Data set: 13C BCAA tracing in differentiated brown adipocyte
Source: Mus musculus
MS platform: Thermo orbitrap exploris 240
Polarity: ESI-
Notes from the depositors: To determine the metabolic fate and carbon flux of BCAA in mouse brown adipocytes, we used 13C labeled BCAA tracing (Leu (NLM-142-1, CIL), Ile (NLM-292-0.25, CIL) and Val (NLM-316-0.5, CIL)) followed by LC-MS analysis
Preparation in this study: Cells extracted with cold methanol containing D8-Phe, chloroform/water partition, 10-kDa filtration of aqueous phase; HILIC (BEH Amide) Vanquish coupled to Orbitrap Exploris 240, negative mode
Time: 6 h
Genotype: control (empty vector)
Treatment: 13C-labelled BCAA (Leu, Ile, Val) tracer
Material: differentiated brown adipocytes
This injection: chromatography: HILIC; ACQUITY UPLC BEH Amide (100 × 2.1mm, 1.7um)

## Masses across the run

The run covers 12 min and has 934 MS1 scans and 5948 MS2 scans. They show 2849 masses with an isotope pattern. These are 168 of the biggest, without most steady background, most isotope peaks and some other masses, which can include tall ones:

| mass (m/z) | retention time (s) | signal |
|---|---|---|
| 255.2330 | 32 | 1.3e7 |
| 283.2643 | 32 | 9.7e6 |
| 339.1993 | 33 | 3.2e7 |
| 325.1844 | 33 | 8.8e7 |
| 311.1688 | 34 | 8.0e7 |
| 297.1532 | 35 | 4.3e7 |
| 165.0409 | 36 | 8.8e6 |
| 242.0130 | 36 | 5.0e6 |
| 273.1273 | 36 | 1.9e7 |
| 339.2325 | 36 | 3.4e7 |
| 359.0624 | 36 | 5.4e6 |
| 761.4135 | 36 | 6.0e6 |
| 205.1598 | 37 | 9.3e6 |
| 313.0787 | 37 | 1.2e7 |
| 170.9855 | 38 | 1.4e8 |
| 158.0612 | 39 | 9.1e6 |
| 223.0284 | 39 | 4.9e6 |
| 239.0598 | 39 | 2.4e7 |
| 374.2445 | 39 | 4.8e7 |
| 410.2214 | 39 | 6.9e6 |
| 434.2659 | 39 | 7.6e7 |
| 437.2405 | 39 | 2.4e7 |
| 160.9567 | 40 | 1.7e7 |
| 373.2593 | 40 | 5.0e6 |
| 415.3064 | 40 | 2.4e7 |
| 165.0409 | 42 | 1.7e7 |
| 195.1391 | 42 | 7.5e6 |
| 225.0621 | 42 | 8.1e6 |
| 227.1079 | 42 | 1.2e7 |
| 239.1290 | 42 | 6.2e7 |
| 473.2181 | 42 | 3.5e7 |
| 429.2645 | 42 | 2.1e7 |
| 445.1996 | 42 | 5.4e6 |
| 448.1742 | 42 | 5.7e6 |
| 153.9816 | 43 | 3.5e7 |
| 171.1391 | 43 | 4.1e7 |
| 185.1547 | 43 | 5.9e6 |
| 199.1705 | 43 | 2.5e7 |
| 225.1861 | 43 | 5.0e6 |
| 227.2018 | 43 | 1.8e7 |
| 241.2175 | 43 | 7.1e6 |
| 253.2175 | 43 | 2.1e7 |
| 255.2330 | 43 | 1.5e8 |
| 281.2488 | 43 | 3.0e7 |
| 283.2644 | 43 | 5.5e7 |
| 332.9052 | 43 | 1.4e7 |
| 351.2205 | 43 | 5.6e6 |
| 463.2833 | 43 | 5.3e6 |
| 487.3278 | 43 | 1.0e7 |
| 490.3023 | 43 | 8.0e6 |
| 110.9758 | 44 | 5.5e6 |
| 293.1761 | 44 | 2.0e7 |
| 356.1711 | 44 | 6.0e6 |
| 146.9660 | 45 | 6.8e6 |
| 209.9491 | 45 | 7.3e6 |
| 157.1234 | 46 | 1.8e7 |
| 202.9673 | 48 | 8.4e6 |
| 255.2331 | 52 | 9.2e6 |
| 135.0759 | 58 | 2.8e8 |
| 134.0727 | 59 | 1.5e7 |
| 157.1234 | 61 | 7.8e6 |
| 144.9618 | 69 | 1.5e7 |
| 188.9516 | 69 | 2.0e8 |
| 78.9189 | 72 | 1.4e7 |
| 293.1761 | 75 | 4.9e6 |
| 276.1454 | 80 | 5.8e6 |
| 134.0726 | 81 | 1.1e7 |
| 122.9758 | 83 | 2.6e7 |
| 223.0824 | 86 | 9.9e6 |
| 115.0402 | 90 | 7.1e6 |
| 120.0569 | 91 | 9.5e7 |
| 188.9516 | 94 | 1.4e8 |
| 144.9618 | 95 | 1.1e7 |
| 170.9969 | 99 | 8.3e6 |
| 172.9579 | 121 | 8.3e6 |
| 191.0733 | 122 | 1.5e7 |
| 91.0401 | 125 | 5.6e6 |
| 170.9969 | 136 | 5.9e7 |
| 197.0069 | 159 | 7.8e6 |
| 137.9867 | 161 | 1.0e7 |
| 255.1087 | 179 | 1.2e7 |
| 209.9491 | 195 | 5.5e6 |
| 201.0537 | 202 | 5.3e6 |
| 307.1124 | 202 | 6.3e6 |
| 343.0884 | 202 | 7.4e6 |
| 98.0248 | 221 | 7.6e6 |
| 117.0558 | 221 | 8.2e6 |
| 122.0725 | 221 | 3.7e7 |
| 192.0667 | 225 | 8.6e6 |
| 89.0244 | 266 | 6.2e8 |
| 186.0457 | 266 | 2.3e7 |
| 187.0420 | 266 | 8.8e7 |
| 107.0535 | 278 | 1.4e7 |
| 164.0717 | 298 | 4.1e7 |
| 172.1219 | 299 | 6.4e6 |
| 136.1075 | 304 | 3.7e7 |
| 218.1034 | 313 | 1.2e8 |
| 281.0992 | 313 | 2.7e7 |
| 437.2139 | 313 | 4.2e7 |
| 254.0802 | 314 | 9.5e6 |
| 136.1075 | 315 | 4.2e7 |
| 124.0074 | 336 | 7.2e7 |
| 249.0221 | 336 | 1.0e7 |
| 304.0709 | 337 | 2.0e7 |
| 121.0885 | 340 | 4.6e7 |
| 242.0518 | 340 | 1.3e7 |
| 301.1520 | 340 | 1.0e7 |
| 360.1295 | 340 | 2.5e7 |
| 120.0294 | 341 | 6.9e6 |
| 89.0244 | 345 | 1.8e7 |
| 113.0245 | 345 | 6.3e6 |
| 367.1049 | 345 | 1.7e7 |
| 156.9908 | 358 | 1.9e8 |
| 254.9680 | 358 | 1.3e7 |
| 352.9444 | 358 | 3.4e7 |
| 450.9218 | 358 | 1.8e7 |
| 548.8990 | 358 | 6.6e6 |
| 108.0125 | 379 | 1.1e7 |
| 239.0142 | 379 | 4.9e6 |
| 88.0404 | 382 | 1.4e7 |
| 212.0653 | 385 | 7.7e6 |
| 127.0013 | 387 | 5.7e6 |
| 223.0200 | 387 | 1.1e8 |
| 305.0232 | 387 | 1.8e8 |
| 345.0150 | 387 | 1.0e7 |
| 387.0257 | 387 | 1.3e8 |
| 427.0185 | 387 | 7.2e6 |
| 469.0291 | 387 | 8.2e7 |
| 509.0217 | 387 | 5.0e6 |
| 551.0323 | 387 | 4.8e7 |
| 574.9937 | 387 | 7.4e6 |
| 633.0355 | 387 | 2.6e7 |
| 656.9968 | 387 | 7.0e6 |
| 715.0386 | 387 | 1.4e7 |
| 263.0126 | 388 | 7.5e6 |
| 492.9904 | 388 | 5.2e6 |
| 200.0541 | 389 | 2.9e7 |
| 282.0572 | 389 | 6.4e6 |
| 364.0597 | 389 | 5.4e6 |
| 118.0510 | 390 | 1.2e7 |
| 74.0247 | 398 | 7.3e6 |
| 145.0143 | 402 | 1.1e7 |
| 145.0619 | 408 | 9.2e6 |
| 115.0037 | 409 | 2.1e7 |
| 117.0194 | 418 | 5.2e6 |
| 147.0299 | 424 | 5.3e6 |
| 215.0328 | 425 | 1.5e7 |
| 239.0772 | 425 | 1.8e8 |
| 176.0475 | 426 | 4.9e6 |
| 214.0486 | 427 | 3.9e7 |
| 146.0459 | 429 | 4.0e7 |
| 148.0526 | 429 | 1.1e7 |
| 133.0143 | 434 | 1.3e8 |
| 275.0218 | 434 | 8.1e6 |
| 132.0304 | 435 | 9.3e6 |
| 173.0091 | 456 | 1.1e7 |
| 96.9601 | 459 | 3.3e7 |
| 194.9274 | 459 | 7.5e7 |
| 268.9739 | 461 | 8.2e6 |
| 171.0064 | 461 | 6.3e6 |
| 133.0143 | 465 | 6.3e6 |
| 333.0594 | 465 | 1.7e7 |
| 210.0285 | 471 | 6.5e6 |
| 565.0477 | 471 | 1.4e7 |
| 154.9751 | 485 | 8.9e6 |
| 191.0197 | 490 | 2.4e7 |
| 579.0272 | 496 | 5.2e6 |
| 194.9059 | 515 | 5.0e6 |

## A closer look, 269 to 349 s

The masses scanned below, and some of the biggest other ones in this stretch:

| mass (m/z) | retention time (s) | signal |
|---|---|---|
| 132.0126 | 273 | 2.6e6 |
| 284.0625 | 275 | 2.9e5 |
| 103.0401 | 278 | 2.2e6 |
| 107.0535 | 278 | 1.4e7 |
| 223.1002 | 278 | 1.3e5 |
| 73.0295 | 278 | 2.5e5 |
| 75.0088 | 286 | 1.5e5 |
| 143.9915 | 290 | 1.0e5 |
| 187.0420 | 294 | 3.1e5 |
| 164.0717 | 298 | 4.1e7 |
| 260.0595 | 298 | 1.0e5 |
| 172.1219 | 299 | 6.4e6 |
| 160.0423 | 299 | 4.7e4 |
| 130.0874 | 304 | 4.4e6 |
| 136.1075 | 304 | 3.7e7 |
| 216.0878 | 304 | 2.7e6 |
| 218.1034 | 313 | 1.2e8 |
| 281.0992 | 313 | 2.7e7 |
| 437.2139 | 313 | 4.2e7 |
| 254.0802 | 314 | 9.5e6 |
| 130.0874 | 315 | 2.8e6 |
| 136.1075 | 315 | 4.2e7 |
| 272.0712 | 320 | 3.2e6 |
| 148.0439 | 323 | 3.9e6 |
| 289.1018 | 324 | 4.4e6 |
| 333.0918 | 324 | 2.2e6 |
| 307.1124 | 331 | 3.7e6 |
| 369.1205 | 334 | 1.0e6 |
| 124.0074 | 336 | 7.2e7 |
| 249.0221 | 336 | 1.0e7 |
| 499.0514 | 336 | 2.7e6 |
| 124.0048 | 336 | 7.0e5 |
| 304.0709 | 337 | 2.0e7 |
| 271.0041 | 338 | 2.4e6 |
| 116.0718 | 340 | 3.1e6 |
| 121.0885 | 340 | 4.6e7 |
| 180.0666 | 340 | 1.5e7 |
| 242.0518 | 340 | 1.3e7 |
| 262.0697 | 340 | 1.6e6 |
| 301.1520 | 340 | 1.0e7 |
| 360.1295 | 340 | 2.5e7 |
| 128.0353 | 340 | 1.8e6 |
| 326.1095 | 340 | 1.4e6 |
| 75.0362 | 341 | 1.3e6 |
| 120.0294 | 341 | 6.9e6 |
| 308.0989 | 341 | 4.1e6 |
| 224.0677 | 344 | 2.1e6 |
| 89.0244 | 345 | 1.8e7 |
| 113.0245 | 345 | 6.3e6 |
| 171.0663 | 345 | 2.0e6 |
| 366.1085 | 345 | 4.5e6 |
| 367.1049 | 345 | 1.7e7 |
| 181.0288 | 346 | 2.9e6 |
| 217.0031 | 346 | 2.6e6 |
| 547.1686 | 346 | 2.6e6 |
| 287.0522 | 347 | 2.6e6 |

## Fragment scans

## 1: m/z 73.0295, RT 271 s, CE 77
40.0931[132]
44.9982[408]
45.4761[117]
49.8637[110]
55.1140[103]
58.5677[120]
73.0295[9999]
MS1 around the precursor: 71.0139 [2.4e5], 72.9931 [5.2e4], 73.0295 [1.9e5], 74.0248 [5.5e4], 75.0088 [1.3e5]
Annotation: Composition C3H5O2-; not identified further. A better scan would help confirm this.

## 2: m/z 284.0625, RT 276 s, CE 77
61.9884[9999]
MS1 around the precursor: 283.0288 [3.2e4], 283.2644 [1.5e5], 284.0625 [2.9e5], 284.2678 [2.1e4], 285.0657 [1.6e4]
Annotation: Ranked ion formulas (unconfirmed): C8H14NO10- 0.88. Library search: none.

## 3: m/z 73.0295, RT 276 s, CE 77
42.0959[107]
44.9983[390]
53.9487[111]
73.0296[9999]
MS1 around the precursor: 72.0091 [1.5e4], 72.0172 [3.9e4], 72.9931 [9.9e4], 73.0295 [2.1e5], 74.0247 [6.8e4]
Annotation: Composition C3H5O2-; not identified further. A better scan would help confirm this. Estimated probability 0.98.
Chance of each structure for C3H6O2 [M-H]-:
- 26% propionate, CCC(=O)O
- 74% none of these
Peaks:
- 44.9983 = CHO2- loss of C2H4
- 73.0296 = C3H5O2- precursor

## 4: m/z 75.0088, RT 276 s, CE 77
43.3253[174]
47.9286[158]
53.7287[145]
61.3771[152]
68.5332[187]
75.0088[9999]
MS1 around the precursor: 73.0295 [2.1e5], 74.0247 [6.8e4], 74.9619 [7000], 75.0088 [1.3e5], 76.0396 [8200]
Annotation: Composition C2H3O3-; not identified further. A better scan would help confirm this.

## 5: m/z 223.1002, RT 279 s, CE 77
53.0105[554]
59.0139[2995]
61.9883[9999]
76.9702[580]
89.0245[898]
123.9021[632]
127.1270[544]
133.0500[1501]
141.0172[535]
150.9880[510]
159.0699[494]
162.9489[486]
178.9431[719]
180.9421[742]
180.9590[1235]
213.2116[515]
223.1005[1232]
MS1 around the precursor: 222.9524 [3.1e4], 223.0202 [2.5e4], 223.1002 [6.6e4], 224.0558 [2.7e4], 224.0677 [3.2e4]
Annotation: Low-mass fragments fit 89.0245 C3H5O3-, 59.0139 C2H3O2-. No confident formula. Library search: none. The spectrum may be mixed.

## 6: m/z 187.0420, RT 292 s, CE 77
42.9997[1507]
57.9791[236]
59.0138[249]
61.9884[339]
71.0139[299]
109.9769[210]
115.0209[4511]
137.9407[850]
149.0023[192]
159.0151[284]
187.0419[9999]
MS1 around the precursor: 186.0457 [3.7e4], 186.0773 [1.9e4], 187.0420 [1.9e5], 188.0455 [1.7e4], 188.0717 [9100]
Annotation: Low-mass fragments fit 71.0139 C3H3O2-, 59.0138 C2H3O2-. No confident formula. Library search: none.

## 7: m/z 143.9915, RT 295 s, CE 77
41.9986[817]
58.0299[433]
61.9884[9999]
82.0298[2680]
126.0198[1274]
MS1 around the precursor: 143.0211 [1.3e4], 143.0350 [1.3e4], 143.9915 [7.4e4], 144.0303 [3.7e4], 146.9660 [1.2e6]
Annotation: No confident formula. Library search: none.

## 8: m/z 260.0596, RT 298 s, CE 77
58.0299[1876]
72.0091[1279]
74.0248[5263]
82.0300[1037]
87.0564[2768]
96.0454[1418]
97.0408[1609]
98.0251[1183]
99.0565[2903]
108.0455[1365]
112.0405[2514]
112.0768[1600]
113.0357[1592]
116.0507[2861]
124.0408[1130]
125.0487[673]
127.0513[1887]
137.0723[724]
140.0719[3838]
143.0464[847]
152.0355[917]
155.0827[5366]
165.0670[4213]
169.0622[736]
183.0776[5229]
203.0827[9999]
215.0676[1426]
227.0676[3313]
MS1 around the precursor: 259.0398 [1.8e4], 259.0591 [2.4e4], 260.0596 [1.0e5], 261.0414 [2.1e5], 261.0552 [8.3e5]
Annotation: Low-mass fragments fit 140.0719 C7H10NO2-, 124.0408 C6H6NO2-, 116.0507 C8H6N-, 112.0768 C6H10NO-, 112.0405 C5H6NO2-, 108.0455 C6H6NO-, 98.0251 C4H4NO2-, 96.0454 C5H6NO-, 82.0300 C4H4NO-, 74.0248 C2H4NO2-, 72.0091 C2H2NO2-, 58.0299 C2H4NO-. Possible markers: 74.0248 (glycinate). Ranked ion formulas (unconfirmed): C12H11N3O2P- 0.08. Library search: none.

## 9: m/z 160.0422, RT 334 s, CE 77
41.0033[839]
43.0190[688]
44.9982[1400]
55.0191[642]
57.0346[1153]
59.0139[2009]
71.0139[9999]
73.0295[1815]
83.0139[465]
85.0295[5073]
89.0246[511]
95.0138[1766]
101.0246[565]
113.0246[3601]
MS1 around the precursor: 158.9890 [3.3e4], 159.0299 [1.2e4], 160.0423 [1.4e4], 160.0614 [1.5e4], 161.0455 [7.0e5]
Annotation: Low-mass fragments fit 85.0295 C4H5O2-, 73.0295 C3H5O2-, 71.0139 C3H3O2-, 59.0139 C2H3O2-, 57.0346 C3H5O-, 55.0191 C3H3O-, 43.0190 C2H3O-, 41.0033 C2HO-. No confident formula. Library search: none. The spectrum may be mixed.

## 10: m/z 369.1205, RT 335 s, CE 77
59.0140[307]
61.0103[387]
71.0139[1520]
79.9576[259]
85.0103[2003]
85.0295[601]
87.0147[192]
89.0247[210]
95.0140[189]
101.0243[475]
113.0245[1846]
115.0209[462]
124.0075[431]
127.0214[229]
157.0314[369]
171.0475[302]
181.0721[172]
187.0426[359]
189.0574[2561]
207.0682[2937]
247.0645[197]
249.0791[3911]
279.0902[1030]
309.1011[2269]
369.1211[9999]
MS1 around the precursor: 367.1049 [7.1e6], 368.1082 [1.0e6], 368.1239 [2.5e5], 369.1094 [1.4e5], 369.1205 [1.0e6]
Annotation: Mass differences fit C6H10O5 to 207.0682, C6H12O6 to 189.0574. Low-mass fragments fit 113.0245 C5H5O3-, 101.0243 C4H5O3-, 89.0247 C3H5O3-, 85.0295 C4H5O2-, 71.0139 C3H3O2-, 59.0140 C2H3O2-. Possible markers: 113.0245 (hexuronic acid or hexose fragment). No confident formula. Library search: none.

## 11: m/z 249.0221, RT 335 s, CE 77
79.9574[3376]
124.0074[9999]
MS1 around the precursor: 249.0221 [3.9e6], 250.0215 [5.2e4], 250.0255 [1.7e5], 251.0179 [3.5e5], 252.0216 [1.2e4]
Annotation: Tentative composition C4H13N2O6S2-. Estimated probability 0.84.
Peaks:
- 124.0074 = C2H6NO3S-

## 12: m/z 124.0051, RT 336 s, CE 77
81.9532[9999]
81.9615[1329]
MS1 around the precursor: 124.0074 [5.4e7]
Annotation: Likely inorganic or metal-containing ion. Estimated probability 0.80.

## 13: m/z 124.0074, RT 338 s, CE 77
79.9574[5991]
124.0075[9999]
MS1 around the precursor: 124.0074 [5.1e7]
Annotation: Best structure, with high confidence: Taurine, NCCS(=O)(=O)O (C2H7NO3S, [M-H]-). Estimated probability 0.97.
Chance of each structure for C2H7NO3S [M-H]-:
- 97% Taurine, NCCS(=O)(=O)O
- 3% none of these

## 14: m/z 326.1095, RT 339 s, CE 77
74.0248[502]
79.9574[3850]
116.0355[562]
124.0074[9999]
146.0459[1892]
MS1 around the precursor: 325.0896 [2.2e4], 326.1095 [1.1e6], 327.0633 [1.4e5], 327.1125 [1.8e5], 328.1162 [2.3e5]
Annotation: Tentative composition C11H20NO10-. Another ion of the same compound would help confirm this. Much of the strong signal is not assigned to this ion.

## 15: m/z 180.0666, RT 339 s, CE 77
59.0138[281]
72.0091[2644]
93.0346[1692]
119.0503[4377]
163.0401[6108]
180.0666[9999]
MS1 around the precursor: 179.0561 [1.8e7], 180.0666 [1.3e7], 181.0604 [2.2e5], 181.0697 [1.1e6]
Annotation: Putatively Tyrosine (C9H11NO3, [M-H]-): c1cc(O)ccc1CC(N)C(=O)O.
Peaks:
- 72.0091 = C2H2NO2-
- 93.0346 = C6H5O- (*c1ccc(O)cc1)
- 119.0503 = C8H7O- loss of CH3NO2
- 163.0401 = C9H7O3- loss of NH3
- 180.0666 = C9H10NO3- precursor

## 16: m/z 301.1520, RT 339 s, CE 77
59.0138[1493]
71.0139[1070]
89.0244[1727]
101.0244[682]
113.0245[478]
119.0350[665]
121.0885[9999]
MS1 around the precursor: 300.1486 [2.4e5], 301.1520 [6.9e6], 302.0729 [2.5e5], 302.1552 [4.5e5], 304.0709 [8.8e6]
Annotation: Mass differences fit C6H12O6 to 121.0885. Low-mass fragments fit 101.0244 C4H5O3-, 89.0244 C3H5O3-, 71.0139 C3H3O2-, 59.0138 C2H3O2-. Possible markers: 89.0244 (lactate). No confident formula. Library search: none.

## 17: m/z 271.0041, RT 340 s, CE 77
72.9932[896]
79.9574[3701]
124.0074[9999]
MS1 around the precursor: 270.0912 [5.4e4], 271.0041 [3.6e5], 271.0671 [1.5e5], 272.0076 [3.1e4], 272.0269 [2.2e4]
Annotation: Tentative composition C4H12N2NaO6S2-. Another ion of the same compound would help confirm this. Estimated probability 0.82.
Peaks:
- 72.9932 = C2HO3-
- 124.0074 = C2H6NO3S-

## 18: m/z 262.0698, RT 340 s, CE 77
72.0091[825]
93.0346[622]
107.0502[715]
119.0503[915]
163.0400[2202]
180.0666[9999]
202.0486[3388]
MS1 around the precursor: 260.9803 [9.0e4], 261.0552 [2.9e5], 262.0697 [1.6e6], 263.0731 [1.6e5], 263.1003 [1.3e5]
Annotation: Appears at about the same time as scan 15, and together they fit one molecule, C9H11NO3, as [M-H]- there and [M-H+CH3COONa]- here. Without that clue: Mass differences fit C2H4O2 to 202.0486. Low-mass fragments fit 107.0502 C7H7O-, 93.0346 C6H5O-, 72.0091 C2H2NO2-. No confident formula. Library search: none.

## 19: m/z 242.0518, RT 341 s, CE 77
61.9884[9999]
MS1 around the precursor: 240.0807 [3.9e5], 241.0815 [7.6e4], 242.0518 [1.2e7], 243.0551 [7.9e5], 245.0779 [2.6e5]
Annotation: Tentative composition C6H12NO9-. A better scan would help confirm this. Estimated probability 0.80.

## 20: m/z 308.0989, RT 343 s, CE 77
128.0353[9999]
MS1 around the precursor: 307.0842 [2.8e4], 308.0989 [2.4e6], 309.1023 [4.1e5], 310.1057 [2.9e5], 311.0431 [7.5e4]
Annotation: Ion C11H18NO9-, likely [M-H]- of C11H19NO9; structure open. A better scan would help confirm this. Estimated probability 0.72.
Chance of each structure for C11H19NO9 [M-H]-:
- 30% NC(CCC(=O)OC1OC(CO)C(O)C(O)C1O)C(=O)O
- 3% NC(CCC(=O)O)C(=O)OCC(O)C(O)C(O)C(O)C=O
- 67% none of these
Peaks:
- 128.0353 = C5H6NO3-

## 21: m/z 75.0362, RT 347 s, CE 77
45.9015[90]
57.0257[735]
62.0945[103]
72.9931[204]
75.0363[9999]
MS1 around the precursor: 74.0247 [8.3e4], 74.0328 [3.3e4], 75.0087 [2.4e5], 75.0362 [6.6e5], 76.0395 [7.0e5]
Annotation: Tentative composition C3H5O2-. The selected precursor is its M+2 isotope peak.

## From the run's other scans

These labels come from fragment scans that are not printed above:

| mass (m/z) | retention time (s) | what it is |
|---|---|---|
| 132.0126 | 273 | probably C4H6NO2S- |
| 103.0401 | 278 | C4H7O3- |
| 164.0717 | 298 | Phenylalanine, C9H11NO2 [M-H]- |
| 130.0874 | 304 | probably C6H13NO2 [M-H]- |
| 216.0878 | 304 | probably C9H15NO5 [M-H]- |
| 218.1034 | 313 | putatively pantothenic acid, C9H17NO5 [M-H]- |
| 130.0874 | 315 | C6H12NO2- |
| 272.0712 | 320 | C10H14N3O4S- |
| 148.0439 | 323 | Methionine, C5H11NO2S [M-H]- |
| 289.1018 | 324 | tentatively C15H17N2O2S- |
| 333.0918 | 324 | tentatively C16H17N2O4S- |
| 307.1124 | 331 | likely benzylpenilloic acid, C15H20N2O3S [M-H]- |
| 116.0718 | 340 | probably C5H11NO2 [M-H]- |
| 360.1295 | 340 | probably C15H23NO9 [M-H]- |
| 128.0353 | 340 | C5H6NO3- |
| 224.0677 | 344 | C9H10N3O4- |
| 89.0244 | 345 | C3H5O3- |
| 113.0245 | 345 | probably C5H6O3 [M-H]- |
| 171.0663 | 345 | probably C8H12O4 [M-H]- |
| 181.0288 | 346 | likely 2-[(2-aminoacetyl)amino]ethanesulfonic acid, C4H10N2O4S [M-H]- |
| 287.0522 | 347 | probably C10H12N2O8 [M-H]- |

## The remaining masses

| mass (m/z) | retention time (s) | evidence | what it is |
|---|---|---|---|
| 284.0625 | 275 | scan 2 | unknown |
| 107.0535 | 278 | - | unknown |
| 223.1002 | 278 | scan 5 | unknown |
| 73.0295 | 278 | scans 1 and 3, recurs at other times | probably C3H5O2- (perhaps background, or a peak's tail) |
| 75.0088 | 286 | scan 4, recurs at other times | probably C2H3O3- (perhaps background, or a peak's tail) |
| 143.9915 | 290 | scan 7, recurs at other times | unknown (perhaps background, or a peak's tail) |
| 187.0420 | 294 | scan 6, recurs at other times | unknown (perhaps background, or a peak's tail) |
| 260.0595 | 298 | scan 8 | unknown |
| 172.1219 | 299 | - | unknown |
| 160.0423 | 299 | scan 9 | unknown |
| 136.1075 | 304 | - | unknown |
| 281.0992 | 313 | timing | probably [M+NO3]- of the molecule that gives 218.1034 (putatively pantothenic acid) |
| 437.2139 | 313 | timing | probably [2M-H]- of the molecule that gives 218.1034 (putatively pantothenic acid) |
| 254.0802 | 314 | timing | probably [M+Cl]- of the molecule that gives 218.1034 (putatively pantothenic acid) |
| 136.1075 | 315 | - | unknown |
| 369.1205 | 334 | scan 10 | unknown |
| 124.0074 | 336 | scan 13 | Taurine, C2H7NO3S [M-H]- |
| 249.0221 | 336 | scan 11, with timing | probably [2M-H]- of the molecule that gives 124.0074 (Taurine) |
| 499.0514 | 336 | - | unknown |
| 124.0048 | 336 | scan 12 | probably an inorganic or metal-containing ion |
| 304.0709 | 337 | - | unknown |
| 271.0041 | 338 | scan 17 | tentatively C4H12N2NaO6S2- |
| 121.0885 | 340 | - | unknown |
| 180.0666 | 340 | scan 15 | putatively Tyrosine, C9H11NO3 [M-H]- |
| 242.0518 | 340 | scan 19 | tentatively C6H12NO9- |
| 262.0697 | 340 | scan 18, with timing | probably [M-H+CH3COONa]- of the molecule that gives 180.0666 (putatively Tyrosine) |
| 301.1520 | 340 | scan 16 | unknown |
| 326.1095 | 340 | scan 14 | tentatively C11H20NO10- (the spectrum may be mixed) |
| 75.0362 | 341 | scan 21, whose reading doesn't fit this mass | unknown |
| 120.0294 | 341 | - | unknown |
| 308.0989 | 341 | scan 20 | probably C11H19NO9 [M-H]- |
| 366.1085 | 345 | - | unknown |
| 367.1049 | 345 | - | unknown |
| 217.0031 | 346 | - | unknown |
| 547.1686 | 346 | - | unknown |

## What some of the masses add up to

- At 313 s, 4 masses probably come from one molecule, putatively pantothenic acid (C9H17NO5): 218.1034 [M-H]-, 254.0802 [M+Cl]-, 281.0992 [M+NO3]- and 437.2139 [2M-H]-.
- At 336 s, 2 masses probably come from one molecule, Taurine (C2H7NO3S): 124.0074 [M-H]- and 249.0221 [2M-H]-.
- At 340 s, 2 masses probably come from one molecule, putatively Tyrosine (C9H11NO3): 180.0666 [M-H]- and 262.0697 [M-H+CH3COONa]-.